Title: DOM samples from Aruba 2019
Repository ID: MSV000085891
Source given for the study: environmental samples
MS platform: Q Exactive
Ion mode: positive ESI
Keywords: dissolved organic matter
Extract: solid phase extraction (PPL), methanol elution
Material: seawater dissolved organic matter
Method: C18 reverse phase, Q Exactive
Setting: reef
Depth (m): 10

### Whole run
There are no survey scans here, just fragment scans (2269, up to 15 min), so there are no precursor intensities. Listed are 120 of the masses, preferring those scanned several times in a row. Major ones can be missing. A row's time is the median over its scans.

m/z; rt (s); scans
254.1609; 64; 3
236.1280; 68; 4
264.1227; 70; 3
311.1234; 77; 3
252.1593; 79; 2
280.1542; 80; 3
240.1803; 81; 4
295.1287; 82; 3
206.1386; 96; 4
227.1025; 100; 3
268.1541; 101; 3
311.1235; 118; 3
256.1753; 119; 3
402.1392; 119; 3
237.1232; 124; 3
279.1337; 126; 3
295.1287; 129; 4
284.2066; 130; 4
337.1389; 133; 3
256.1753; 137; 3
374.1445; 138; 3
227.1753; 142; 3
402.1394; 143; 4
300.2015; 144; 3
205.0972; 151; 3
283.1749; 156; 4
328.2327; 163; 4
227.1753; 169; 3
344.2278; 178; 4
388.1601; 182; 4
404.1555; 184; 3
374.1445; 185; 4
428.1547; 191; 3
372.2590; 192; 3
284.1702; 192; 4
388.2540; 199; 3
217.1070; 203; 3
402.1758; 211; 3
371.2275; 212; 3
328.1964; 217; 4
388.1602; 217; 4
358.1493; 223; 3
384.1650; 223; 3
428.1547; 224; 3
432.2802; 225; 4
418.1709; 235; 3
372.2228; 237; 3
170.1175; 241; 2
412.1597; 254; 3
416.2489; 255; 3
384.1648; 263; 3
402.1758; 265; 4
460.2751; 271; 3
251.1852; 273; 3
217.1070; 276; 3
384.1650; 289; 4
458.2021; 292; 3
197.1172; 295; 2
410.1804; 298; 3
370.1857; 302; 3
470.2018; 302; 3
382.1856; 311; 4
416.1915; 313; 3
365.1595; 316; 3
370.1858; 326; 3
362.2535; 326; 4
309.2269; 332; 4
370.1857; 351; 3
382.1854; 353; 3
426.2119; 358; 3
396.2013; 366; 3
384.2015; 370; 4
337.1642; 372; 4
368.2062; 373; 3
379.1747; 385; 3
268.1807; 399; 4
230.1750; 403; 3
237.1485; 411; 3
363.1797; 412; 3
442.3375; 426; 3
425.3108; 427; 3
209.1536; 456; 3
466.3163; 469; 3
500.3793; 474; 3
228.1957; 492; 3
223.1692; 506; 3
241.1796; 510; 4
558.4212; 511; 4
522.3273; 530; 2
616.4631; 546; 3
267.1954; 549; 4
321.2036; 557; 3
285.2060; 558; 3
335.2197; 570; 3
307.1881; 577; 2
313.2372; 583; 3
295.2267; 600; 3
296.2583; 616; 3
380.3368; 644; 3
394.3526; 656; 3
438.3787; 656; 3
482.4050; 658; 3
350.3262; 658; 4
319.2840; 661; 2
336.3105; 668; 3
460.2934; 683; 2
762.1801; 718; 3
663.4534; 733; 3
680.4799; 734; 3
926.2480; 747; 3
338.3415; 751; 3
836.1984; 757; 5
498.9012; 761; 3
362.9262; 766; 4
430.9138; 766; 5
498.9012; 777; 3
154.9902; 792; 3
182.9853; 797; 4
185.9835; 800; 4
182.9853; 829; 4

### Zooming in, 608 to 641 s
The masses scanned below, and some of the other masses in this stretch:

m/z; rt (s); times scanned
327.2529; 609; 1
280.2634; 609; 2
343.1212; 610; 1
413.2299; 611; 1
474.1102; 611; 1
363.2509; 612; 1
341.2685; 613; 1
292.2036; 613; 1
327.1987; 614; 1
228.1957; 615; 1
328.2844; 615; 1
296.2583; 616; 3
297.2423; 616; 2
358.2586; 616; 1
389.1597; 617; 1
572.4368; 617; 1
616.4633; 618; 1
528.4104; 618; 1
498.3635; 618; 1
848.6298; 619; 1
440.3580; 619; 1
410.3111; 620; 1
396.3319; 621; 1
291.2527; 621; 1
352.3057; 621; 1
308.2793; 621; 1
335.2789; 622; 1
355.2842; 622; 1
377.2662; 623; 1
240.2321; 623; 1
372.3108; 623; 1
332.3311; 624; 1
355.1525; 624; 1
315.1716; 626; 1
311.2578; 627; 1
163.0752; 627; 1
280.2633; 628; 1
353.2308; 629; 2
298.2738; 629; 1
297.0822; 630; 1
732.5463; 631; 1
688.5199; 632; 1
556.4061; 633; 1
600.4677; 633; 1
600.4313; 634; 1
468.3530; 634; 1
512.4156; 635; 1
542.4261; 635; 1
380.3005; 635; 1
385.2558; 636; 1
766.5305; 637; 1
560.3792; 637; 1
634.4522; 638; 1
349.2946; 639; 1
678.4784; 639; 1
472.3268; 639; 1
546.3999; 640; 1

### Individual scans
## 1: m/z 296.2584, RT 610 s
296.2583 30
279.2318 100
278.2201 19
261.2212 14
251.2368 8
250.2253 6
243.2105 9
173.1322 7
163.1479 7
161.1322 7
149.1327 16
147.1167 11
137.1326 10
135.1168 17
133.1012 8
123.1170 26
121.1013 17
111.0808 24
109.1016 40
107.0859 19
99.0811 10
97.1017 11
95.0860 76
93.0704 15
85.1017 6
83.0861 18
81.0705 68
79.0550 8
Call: Composition C18H34NO2+; not identified further.
Assigned peaks: 79.0550 = C6H7+; 81.0705 = C6H9+; 83.0861 = C6H11+; 85.1017 = C6H13+; 93.0704 = C7H9+; 95.0860 = C7H11+; 97.1017 = C7H13+; 99.0811 = C6H11O+; 107.0859 = C8H11+; 109.1016 = C8H13+; 111.0808 = C7H11O+; 121.1013 = C9H13+; 123.1170 = C9H15+; 133.1012 = C10H13+; 135.1168 = C10H15+; 137.1326 = C10H17+; 147.1167 = C11H15+; 149.1327 = C11H17+; 161.1322 = C12H17+; 163.1479 = C12H19+; 243.2105 = C18H27+; 251.2368 = C17H31O+; 261.2212 = C18H29O+; 279.2318 = C18H31O2+; 296.2583 = C18H34NO2+ precursor

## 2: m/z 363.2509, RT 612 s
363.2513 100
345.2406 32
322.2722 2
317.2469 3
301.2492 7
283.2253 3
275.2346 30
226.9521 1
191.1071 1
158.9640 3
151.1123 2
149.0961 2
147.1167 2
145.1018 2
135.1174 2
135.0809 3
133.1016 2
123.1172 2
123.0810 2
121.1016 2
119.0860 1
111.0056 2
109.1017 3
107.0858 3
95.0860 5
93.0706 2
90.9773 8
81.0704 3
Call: Likely formula C20H36O4 ([M+Na]+, ion C20H36NaO4+). Another ion of the same compound would help confirm this.
Assigned peaks: 81.0704 = C6H9+; 93.0706 = C7H9+; 95.0860 = C7H11+; 107.0858 = C8H11+; 109.1017 = C8H13+; 111.0056 = C3H4NaO3+; 119.0860 = C9H11+; 121.1016 = C9H13+; 123.0810 = C8H11O+; 123.1172 = C9H15+; 133.1016 = C10H13+; 135.0809 = C9H11O+; 135.1174 = C10H15+; 145.1018 = C11H13+; 147.1167 = C11H15+; 149.0961 = C10H13O+; 151.1123 = C10H15O+; 191.1071 = C12H15O2+; 275.2346 = C17H32NaO+; 283.2253 = C15H32NaO3+; 345.2406 = C20H34NaO3+; 363.2513 = C20H36NaO4+ precursor

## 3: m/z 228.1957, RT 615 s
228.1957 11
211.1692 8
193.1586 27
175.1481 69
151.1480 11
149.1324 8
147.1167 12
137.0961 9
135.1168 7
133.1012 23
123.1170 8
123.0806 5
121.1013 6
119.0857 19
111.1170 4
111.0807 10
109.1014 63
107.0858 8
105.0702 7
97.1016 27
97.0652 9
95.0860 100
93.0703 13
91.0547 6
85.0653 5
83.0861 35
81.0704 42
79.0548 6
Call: Composition C13H26NO2+; not identified further.
Assigned peaks: 79.0548 = C6H7+; 81.0704 = C6H9+; 83.0861 = C6H11+; 85.0653 = C5H9O+; 91.0547 = C7H7+; 93.0703 = C7H9+; 95.0860 = C7H11+; 97.0652 = C6H9O+; 97.1016 = C7H13+; 105.0702 = C8H9+; 107.0858 = C8H11+; 109.1014 = C8H13+; 111.0807 = C7H11O+; 111.1170 = C8H15+; 119.0857 = C9H11+; 121.1013 = C9H13+; 123.0806 = C8H11O+; 123.1170 = C9H15+; 133.1012 = C10H13+; 135.1168 = C10H15+; 147.1167 = C11H15+; 149.1324 = C11H17+; 151.1480 = C11H19+; 175.1481 = C13H19+; 193.1586 = C13H21O+; 211.1692 = C13H23O2+; 228.1957 = C13H26NO2+ precursor

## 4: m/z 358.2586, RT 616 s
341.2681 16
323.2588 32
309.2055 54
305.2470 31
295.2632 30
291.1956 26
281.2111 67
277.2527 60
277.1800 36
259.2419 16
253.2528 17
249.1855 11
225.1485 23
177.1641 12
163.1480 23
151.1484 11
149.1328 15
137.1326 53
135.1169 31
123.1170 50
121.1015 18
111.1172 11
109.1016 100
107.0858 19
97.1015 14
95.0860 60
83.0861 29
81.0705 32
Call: Likely formula C19H32O5 ([M+NH4]+, ion C19H36NO5+).
Assigned peaks: 81.0705 = C6H9+; 83.0861 = C6H11+; 95.0860 = C7H11+; 97.1015 = C7H13+; 107.0858 = C8H11+; 109.1016 = C8H13+; 111.1172 = C8H15+; 121.1015 = C9H13+; 123.1170 = C9H15+; 135.1169 = C10H15+; 137.1326 = C10H17+; 149.1328 = C11H17+; 151.1484 = C11H19+; 163.1480 = C12H19+; 177.1641 = C13H21+; 225.1485 = C13H21O3+; 249.1855 = C16H25O2+; 253.2528 = C17H33O+; 277.1800 = C17H25O3+; 281.2111 = C17H29O3+; 291.1956 = C18H27O3+

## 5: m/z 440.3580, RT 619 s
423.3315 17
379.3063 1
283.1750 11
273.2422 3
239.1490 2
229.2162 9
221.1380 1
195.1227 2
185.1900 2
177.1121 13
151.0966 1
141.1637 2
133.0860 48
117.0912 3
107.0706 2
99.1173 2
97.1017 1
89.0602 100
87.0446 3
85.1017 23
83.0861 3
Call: Likely formula C22H46O7 ([M+NH4]+, ion C22H50NO7+).
Ranked candidates for C22H46O7 [M+NH4]+: CCCCCCCCCCOCCOCCOCCOCCOCCOCCO 0.45; CC(C)CCCCCCCOCCOCCOCCOCCOCCOCCO 0.06; something else 0.49
Assigned peaks: 85.1017 = C6H13+; 89.0602 = C4H9O2+; 133.0860 = C6H13O3+; 177.1121 = C8H17O4+; 229.2162 = C14H29O2+; 283.1750 = C12H27O7+; 423.3315 = C22H47O7+

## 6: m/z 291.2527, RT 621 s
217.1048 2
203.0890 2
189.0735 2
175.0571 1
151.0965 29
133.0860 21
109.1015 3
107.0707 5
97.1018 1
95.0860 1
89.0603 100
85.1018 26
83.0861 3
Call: Composition C16H35O4+; not identified further. Class: Organooxygen compounds.
Assigned peaks: 85.1018 = C6H13+; 107.0707 = C4H11O3+; 151.0965 = C6H15O4+

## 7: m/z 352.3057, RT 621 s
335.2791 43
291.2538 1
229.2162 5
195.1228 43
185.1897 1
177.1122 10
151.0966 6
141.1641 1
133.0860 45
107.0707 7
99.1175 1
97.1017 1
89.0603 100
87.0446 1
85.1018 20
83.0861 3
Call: Likely formula C18H38O5 ([M+NH4]+, ion C18H42NO5+). Class: Organooxygen compounds.
Ranked candidates for C18H38O5 [M+NH4]+: 2-[2-[2-(2-decoxyethoxy)ethoxy]ethoxy]ethanol, CCCCCCCCCCOCCOCCOCCOCCO 0.37; 2-[2-[2-[2-(8-methylnonoxy)ethoxy]ethoxy]ethoxy]ethanol, CC(C)CCCCCCCOCCOCCOCCOCCO 0.05; something else 0.58
Assigned peaks: 85.1018 = C6H13+; 107.0707 = C4H11O3+; 151.0966 = C6H15O4+; 195.1228 = C8H19O5+; 335.2791 = C18H39O5+

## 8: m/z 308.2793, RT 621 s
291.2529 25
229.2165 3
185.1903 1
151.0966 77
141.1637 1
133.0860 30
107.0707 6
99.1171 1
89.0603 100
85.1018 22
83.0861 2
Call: Tentatively 2-[2-(2-decoxyethoxy)ethoxy]ethanol, CCCCCCCCCCOCCOCCOCCO or a related isomer (C16H34O4, [M+NH4]+).
Assigned peaks: 85.1018 = C6H13+; 107.0707 = C4H11O3+; 151.0966 = C6H15O4+; 291.2529 = C16H35O4+

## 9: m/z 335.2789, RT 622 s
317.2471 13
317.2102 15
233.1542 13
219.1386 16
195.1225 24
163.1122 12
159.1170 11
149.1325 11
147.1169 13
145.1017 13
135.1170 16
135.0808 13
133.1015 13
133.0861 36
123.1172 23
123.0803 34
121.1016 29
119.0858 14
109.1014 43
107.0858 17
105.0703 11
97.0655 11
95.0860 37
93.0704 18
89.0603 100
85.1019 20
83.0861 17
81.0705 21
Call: Elutes with scan 7, and the two masses fit one molecule, C18H38O5, as [M+NH4]+ there and [M+H]+ here. That would make the ion C18H39O5+.
Ranked candidates for C18H38O5 [M+H]+: 2-[2-[2-(2-decoxyethoxy)ethoxy]ethoxy]ethanol, CCCCCCCCCCOCCOCCOCCOCCO 0.28; something else 0.72
Assigned peaks: 81.0705 = C6H9+; 83.0861 = C6H11+; 85.1019 = C6H13+; 93.0704 = C7H9+; 95.0860 = C7H11+; 97.0655 = C6H9O+; 105.0703 = C8H9+; 107.0858 = C8H11+; 109.1014 = C8H13+; 119.0858 = C9H11+; 121.1016 = C9H13+; 123.0803 = C8H11O+; 123.1172 = C9H15+; 133.1015 = C10H13+; 135.0808 = C9H11O+; 135.1170 = C10H15+; 145.1017 = C11H13+; 147.1169 = C11H15+; 149.1325 = C11H17+; 159.1170 = C12H15+; 163.1122 = C11H15O+; 195.1225 = C8H19O5+

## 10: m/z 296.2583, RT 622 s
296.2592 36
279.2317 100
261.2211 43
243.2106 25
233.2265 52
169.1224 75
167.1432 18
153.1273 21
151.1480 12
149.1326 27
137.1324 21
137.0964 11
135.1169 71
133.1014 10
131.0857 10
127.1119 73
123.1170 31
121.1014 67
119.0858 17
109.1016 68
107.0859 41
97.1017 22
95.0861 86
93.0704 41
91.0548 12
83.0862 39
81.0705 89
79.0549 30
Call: Composition C18H34NO2+; not identified further.
Assigned peaks: 79.0549 = C6H7+; 81.0705 = C6H9+; 83.0862 = C6H11+; 91.0548 = C7H7+; 93.0704 = C7H9+; 95.0861 = C7H11+; 97.1017 = C7H13+; 107.0859 = C8H11+; 109.1016 = C8H13+; 119.0858 = C9H11+; 121.1014 = C9H13+; 123.1170 = C9H15+; 127.1119 = C8H15O+; 131.0857 = C10H11+; 133.1014 = C10H13+; 135.1169 = C10H15+; 137.0964 = C9H13O+; 137.1324 = C10H17+; 149.1326 = C11H17+; 151.1480 = C11H19+; 153.1273 = C10H17O+; 167.1432 = C11H19O+; 169.1224 = C10H17O2+; 233.2265 = C17H29+; 243.2106 = C18H27+; 261.2211 = C18H29O+; 279.2317 = C18H31O2+; 296.2592 = C18H34NO2+ precursor

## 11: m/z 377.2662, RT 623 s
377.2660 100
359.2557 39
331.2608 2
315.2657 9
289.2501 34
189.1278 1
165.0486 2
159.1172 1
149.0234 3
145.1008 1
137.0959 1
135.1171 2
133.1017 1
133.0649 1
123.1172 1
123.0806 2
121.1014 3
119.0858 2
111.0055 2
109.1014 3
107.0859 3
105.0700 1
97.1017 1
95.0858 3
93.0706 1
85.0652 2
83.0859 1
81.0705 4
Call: Likely formula C21H38O4 ([M+Na]+, ion C21H38NaO4+).
Assigned peaks: 81.0705 = C6H9+; 85.0652 = C5H9O+; 95.0858 = C7H11+; 107.0859 = C8H11+; 109.1014 = C8H13+; 121.1014 = C9H13+; 123.0806 = C8H11O+; 289.2501 = C18H34NaO+; 315.2657 = C20H36NaO+; 331.2608 = C20H36NaO2+; 359.2557 = C21H36NaO3+; 377.2660 = C21H38NaO4+ precursor

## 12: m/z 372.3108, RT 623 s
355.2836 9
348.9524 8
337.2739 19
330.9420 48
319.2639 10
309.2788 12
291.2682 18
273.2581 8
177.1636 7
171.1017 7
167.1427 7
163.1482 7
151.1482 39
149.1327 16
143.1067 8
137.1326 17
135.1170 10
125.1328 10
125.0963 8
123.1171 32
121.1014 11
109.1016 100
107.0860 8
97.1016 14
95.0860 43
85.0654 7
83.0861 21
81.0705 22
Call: Appears at about the same time as scan 11, and the two masses fit one molecule, C21H38O4, as [M+Na]+ there and [M+NH4]+ here. That would make the ion C21H42NO4+.
Assigned peaks: 81.0705 = C6H9+; 83.0861 = C6H11+; 85.0654 = C5H9O+; 95.0860 = C7H11+; 97.1016 = C7H13+; 107.0860 = C8H11+; 109.1016 = C8H13+; 121.1014 = C9H13+; 123.1171 = C9H15+; 125.0963 = C8H13O+; 125.1328 = C9H17+; 135.1170 = C10H15+; 137.1326 = C10H17+; 143.1067 = C8H15O2+; 149.1327 = C11H17+; 151.1482 = C11H19+; 163.1482 = C12H19+; 167.1427 = C11H19O+; 171.1017 = C9H15O3+; 177.1636 = C13H21+; 273.2581 = C20H33+; 291.2682 = C20H35O+; 309.2788 = C20H37O2+; 319.2639 = C21H35O2+; 337.2739 = C21H37O3+

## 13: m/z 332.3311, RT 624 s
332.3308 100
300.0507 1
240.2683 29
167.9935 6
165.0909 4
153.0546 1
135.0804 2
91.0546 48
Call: Benzyl-dimethyl-tetradecylammonium, CCCCCCCCCCCCCC[N+](C)(C)Cc1ccccc1 or a close isomer (C23H42N, [M]+). Class: Benzene and substituted derivatives.
Assigned peaks: 91.0546 = C7H7+; 240.2683 = C16H34N+; 332.3308 = C23H42N+ precursor

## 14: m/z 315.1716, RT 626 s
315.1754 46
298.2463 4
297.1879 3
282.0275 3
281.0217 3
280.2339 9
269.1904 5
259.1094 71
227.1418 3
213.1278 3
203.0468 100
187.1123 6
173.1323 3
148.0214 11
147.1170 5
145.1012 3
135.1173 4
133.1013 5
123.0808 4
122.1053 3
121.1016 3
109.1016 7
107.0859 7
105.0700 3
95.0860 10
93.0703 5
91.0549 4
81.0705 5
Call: Likely formula C16H27O4P ([M+H]+, ion C16H28O4P+).
Assigned peaks: 81.0705 = C6H9+; 93.0703 = C7H9+; 95.0860 = C7H11+; 107.0859 = C8H11+; 109.1016 = C8H13+; 123.0808 = C8H11O+; 133.1013 = C10H13+; 147.1170 = C11H15+; 187.1123 = C13H15O+; 203.0468 = C8H12O4P+; 259.1094 = C12H20O4P+; 315.1754 = C16H28O4P+ precursor

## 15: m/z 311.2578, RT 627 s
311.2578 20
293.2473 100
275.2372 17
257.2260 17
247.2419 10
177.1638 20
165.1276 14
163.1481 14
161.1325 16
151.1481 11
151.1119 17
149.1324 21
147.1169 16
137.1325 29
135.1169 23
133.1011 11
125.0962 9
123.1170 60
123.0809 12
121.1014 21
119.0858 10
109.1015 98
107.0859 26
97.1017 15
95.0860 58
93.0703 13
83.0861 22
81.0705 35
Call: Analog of FA 20:2; mass difference +1.9793, +O -CH2. That gives C19H34O3 ([M+H]+). The scaffold is a hypothesis.
Assigned peaks: 81.0705 = C6H9+; 83.0861 = C6H11+; 93.0703 = C7H9+; 95.0860 = C7H11+; 97.1017 = C7H13+; 107.0859 = C8H11+; 109.1015 = C8H13+; 119.0858 = C9H11+; 121.1014 = C9H13+; 123.0809 = C8H11O+; 123.1170 = C9H15+; 125.0962 = C8H13O+; 133.1011 = C10H13+; 135.1169 = C10H15+; 137.1325 = C10H17+; 147.1169 = C11H15+; 149.1324 = C11H17+; 151.1119 = C10H15O+; 151.1481 = C11H19+; 161.1325 = C12H17+; 163.1481 = C12H19+; 165.1276 = C11H17O+; 177.1638 = C13H21+; 275.2372 = C19H31O+; 293.2473 = C19H33O2+; 311.2578 = C19H35O3+ precursor

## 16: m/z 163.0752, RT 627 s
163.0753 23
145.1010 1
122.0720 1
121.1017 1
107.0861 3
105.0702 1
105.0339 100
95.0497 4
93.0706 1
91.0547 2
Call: Composition C10H11O2+; not identified further.
Assigned peaks: 95.0497 = C6H7O+; 105.0339 = C7H5O+; 163.0753 = C10H11O2+ precursor

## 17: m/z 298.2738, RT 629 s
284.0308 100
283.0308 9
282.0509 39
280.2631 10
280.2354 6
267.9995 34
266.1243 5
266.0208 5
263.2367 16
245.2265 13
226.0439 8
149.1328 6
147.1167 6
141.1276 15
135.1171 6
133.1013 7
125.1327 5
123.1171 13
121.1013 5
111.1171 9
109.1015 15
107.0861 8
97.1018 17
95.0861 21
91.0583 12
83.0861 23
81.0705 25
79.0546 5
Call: Tentative composition C18H36NO2+.

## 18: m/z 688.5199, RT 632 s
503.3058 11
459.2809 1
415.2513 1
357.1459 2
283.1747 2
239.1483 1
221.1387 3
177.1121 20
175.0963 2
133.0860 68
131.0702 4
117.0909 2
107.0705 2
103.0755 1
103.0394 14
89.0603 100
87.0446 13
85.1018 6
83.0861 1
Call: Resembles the [M+NH4]+ spectrum of Polidocanol (CCCCCCCCCCCCOCCOCCOCCOCCOCCOCCOCCOCCOCCO, m/z 600.4681); the precursor differs by +C4H8O2. Ion C34H74NO12+, neutral C34H70O12. Treat the relationship as a lead only.
Assigned peaks: 83.0861 = C6H11+; 85.1018 = C6H13+; 87.0446 = C4H7O2+; 89.0603 = C4H9O2+; 107.0705 = C4H11O3+; 117.0909 = C6H13O2+; 131.0702 = C6H11O3+; 133.0860 = C6H13O3+; 175.0963 = C8H15O4+; 177.1121 = C8H17O4+; 221.1387 = C10H21O5+; 459.2809 = C20H43O11+; 503.3058 = C22H47O12+

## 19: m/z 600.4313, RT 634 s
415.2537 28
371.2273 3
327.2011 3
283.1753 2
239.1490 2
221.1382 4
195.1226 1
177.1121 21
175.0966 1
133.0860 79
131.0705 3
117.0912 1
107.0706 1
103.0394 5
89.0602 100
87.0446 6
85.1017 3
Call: Likely formula C29H58O11 ([M+NH4]+, ion C29H62NO11+).
Ranked candidates for C29H58O11 [M+NH4]+: CCCCCCCCCCCOCCOCCOCCOCCOCCOCCOCCOCCOCC(=O)O (in silico) 0.15; CCCCCCCCCCC(=O)OCCOCCOCCOCCOCCOCCOCCOCCOCCO (in silico) 0.04; something else 0.81
Assigned peaks: 87.0446 = C4H7O2+; 89.0602 = C4H9O2+; 103.0394 = C4H7O3+; 133.0860 = C6H13O3+; 177.1121 = C8H17O4+; 415.2537 = C18H39O10+

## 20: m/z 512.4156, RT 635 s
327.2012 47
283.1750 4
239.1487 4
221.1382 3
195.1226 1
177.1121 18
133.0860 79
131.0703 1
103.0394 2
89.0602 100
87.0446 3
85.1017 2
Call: Likely formula C26H54O8 ([M+NH4]+, ion C26H58NO8+).
Assigned peaks: 89.0602 = C4H9O2+; 133.0860 = C6H13O3+; 177.1121 = C8H17O4+; 239.1487 = C10H23O6+; 283.1750 = C12H27O7+; 327.2012 = C14H31O8+

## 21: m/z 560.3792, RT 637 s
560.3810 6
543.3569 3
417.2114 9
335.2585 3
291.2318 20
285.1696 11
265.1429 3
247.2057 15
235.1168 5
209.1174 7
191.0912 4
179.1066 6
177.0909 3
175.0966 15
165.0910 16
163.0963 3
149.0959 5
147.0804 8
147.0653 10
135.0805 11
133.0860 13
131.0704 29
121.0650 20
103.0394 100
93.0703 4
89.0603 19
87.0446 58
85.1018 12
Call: Tentatively CCCCCCCCCc1ccc(OCCOCCOCCOCCOCCOCCOCC(=O)O)cc1 or a related isomer (C29H50O9, [M+NH4]+).
Ranked candidates for C29H50O9 [M+NH4]+: CCCCCCCCCc1ccc(OCCOCCOCCOCCOCCOCCOCC(=O)O)cc1 0.36; CCC(C)CCC(CC)c1ccc(OCCOCCOCCOCCOCCOCCOCC(=O)O)cc1 0.08; something else 0.56
Assigned peaks: 85.1018 = C6H13+; 87.0446 = C4H7O2+; 89.0603 = C4H9O2+; 103.0394 = C4H7O3+; 121.0650 = C8H9O+; 131.0704 = C6H11O3+; 133.0860 = C6H13O3+; 135.0805 = C9H11O+; 147.0653 = C6H11O4+; 147.0804 = C10H11O+; 149.0959 = C10H13O+; 165.0910 = C10H13O2+; 175.0966 = C8H15O4+; 179.1066 = C11H15O2+; 209.1174 = C12H17O3+; 247.2057 = C17H27O+; 285.1696 = C15H25O5+; 291.2318 = C19H31O2+; 560.3810 = C29H54NO9+ precursor

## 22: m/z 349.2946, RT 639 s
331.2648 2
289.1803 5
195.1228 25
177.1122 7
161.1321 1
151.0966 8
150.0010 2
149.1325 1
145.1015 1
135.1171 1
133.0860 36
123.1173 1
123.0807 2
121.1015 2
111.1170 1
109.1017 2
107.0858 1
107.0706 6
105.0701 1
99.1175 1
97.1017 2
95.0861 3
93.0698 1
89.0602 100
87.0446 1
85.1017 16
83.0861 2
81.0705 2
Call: Likely formula C19H40O5 ([M+H]+, ion C19H41O5+). Class: Organooxygen compounds.
Ranked candidates for C19H40O5 [M+H]+: 2-[2-[2-(2-undecoxyethoxy)ethoxy]ethoxy]ethanol, CCCCCCCCCCCOCCOCCOCCOCCO 0.43; 2-[2-[2-[2-(3-methyldecoxy)ethoxy]ethoxy]ethoxy]ethanol, CCCCCCCC(C)CCOCCOCCOCCOCCO 0.06; 2-[2-[2-[2-(2-methyldecoxy)ethoxy]ethoxy]ethoxy]ethanol, CCCCCCCCC(C)COCCOCCOCCOCCO 0.05; 2-[2-[2-[2-(9-methyldecoxy)ethoxy]ethoxy]ethoxy]ethanol, CC(C)CCCCCCCCOCCOCCOCCOCCO 0.04; 2-[2-[2-[2-(4-methyldecoxy)ethoxy]ethoxy]ethoxy]ethanol, CCCCCCC(C)CCCOCCOCCOCCOCCO 0.03; something else 0.39
Assigned peaks: 85.1017 = C6H13+; 107.0706 = C4H11O3+; 151.0966 = C6H15O4+; 195.1228 = C8H19O5+

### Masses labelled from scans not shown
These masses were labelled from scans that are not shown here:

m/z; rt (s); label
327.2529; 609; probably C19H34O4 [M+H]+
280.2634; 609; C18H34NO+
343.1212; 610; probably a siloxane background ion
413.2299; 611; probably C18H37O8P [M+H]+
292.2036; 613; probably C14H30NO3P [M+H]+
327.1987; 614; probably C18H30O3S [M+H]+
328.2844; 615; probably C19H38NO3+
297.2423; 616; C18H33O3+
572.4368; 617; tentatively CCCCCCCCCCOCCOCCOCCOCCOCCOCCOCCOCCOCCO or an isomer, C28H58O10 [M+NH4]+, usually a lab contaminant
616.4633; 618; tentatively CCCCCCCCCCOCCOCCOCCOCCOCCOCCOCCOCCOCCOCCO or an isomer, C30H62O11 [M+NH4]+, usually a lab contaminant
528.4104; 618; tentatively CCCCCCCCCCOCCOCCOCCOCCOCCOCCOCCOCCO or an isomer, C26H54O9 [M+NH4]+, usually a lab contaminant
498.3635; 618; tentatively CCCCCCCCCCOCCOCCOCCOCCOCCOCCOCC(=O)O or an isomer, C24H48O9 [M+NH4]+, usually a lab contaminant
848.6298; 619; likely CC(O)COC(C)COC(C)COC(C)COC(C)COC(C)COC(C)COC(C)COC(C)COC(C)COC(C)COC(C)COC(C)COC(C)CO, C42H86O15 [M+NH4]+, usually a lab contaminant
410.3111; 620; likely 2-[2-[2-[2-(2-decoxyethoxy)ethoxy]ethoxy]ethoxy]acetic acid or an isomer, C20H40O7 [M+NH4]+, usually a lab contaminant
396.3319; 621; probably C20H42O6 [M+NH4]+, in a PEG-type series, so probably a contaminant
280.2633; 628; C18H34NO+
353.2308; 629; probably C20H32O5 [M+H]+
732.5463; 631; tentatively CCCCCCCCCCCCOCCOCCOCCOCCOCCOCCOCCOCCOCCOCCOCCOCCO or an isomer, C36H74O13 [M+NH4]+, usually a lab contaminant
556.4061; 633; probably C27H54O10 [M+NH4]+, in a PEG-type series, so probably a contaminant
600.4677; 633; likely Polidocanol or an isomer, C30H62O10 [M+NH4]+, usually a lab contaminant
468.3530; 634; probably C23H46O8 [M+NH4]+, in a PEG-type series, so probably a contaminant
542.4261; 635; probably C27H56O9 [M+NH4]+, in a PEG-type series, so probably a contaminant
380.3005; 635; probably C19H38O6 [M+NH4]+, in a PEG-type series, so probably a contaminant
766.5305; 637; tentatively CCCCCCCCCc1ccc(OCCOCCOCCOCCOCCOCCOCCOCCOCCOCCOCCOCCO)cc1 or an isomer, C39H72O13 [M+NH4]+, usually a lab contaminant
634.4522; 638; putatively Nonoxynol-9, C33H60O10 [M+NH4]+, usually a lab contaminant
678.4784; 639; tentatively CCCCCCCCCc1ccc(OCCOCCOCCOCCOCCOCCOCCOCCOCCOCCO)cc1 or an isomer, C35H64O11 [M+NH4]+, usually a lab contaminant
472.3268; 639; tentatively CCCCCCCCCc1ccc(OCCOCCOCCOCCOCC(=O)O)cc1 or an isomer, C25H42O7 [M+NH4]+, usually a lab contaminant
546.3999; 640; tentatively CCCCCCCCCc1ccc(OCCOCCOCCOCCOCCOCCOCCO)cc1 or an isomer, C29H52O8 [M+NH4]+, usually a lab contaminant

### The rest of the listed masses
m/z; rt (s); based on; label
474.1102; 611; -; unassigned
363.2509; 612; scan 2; probably C20H36O4 [M+Na]+
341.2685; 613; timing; probably [M+H]+ of the molecule that gives 363.2509 (C20H36O4)
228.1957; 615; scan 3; C13H26NO2+
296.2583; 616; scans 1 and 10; C18H34NO2+
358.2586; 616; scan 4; probably C19H32O5 [M+NH4]+
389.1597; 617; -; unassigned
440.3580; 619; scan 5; probably C22H46O7 [M+NH4]+, in a PEG-type series, so probably a contaminant
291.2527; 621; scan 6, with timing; probably [M+H]+ of the molecule that gives 308.2793 (tentatively 2-[2-(2-decoxyethoxy)ethoxy]ethanol or an isomer), usually a lab contaminant
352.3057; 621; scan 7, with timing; probably [M+NH4]+ of the molecule that gives 335.2789 (C18H38O5)
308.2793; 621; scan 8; tentatively 2-[2-(2-decoxyethoxy)ethoxy]ethanol or an isomer, C16H34O4 [M+NH4]+, usually a lab contaminant
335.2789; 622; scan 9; probably C18H38O5 [M+H]+
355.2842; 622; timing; probably [M+H]+ of the molecule that gives 372.3108 (C21H38O4)
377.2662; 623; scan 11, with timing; probably [M+Na]+ of the molecule that gives 372.3108 (C21H38O4)
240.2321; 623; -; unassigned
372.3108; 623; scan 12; probably C21H38O4 [M+NH4]+
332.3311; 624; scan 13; Benzyl-dimethyl-tetradecylammonium or an isomer, C23H42N [M]+, usually a lab contaminant
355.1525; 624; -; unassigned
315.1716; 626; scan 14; probably C16H27O4P [M+H]+
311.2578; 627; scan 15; probably C19H34O3 [M+H]+
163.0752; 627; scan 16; C10H11O2+
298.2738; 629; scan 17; tentatively C18H36NO2+
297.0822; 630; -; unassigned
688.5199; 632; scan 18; probably C34H70O12 [M+NH4]+, in a PEG-type series, so probably a contaminant
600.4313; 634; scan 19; probably C29H58O11 [M+NH4]+, in a PEG-type series, so probably a contaminant
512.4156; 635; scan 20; probably C26H54O8 [M+NH4]+, in a PEG-type series, so probably a contaminant
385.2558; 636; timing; probably [M+Na]+ of the molecule that gives 380.3005 (C19H38O6), in a PEG-type series, so probably a contaminant
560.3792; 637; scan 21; tentatively CCCCCCCCCc1ccc(OCCOCCOCCOCCOCCOCCOCC(=O)O)cc1 or an isomer, C29H50O9 [M+NH4]+, usually a lab contaminant
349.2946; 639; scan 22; probably C19H40O5 [M+H]+

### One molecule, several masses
- At 612 s, 2 masses probably come from one molecule, C20H36O4: 363.2509 [M+Na]+ and 341.2685 [M+H]+.
- At 621 s, 2 masses probably come from one molecule, tentatively 2-[2-(2-decoxyethoxy)ethoxy]ethanol or an isomer (C16H34O4), usually a lab contaminant: 308.2793 [M+NH4]+ and 291.2527 [M+H]+.
- At 622 s, 2 masses probably come from one molecule, C18H38O5: 335.2789 [M+H]+ and 352.3057 [M+NH4]+.
- At 623 s, 3 masses probably come from one molecule, C21H38O4: 372.3108 [M+NH4]+, 355.2842 [M+H]+ and 377.2662 [M+Na]+.
- At 635 s, 2 masses probably come from one molecule, C19H38O6, in a PEG-type series, so probably a contaminant: 380.3005 [M+NH4]+ and 385.2558 [M+Na]+.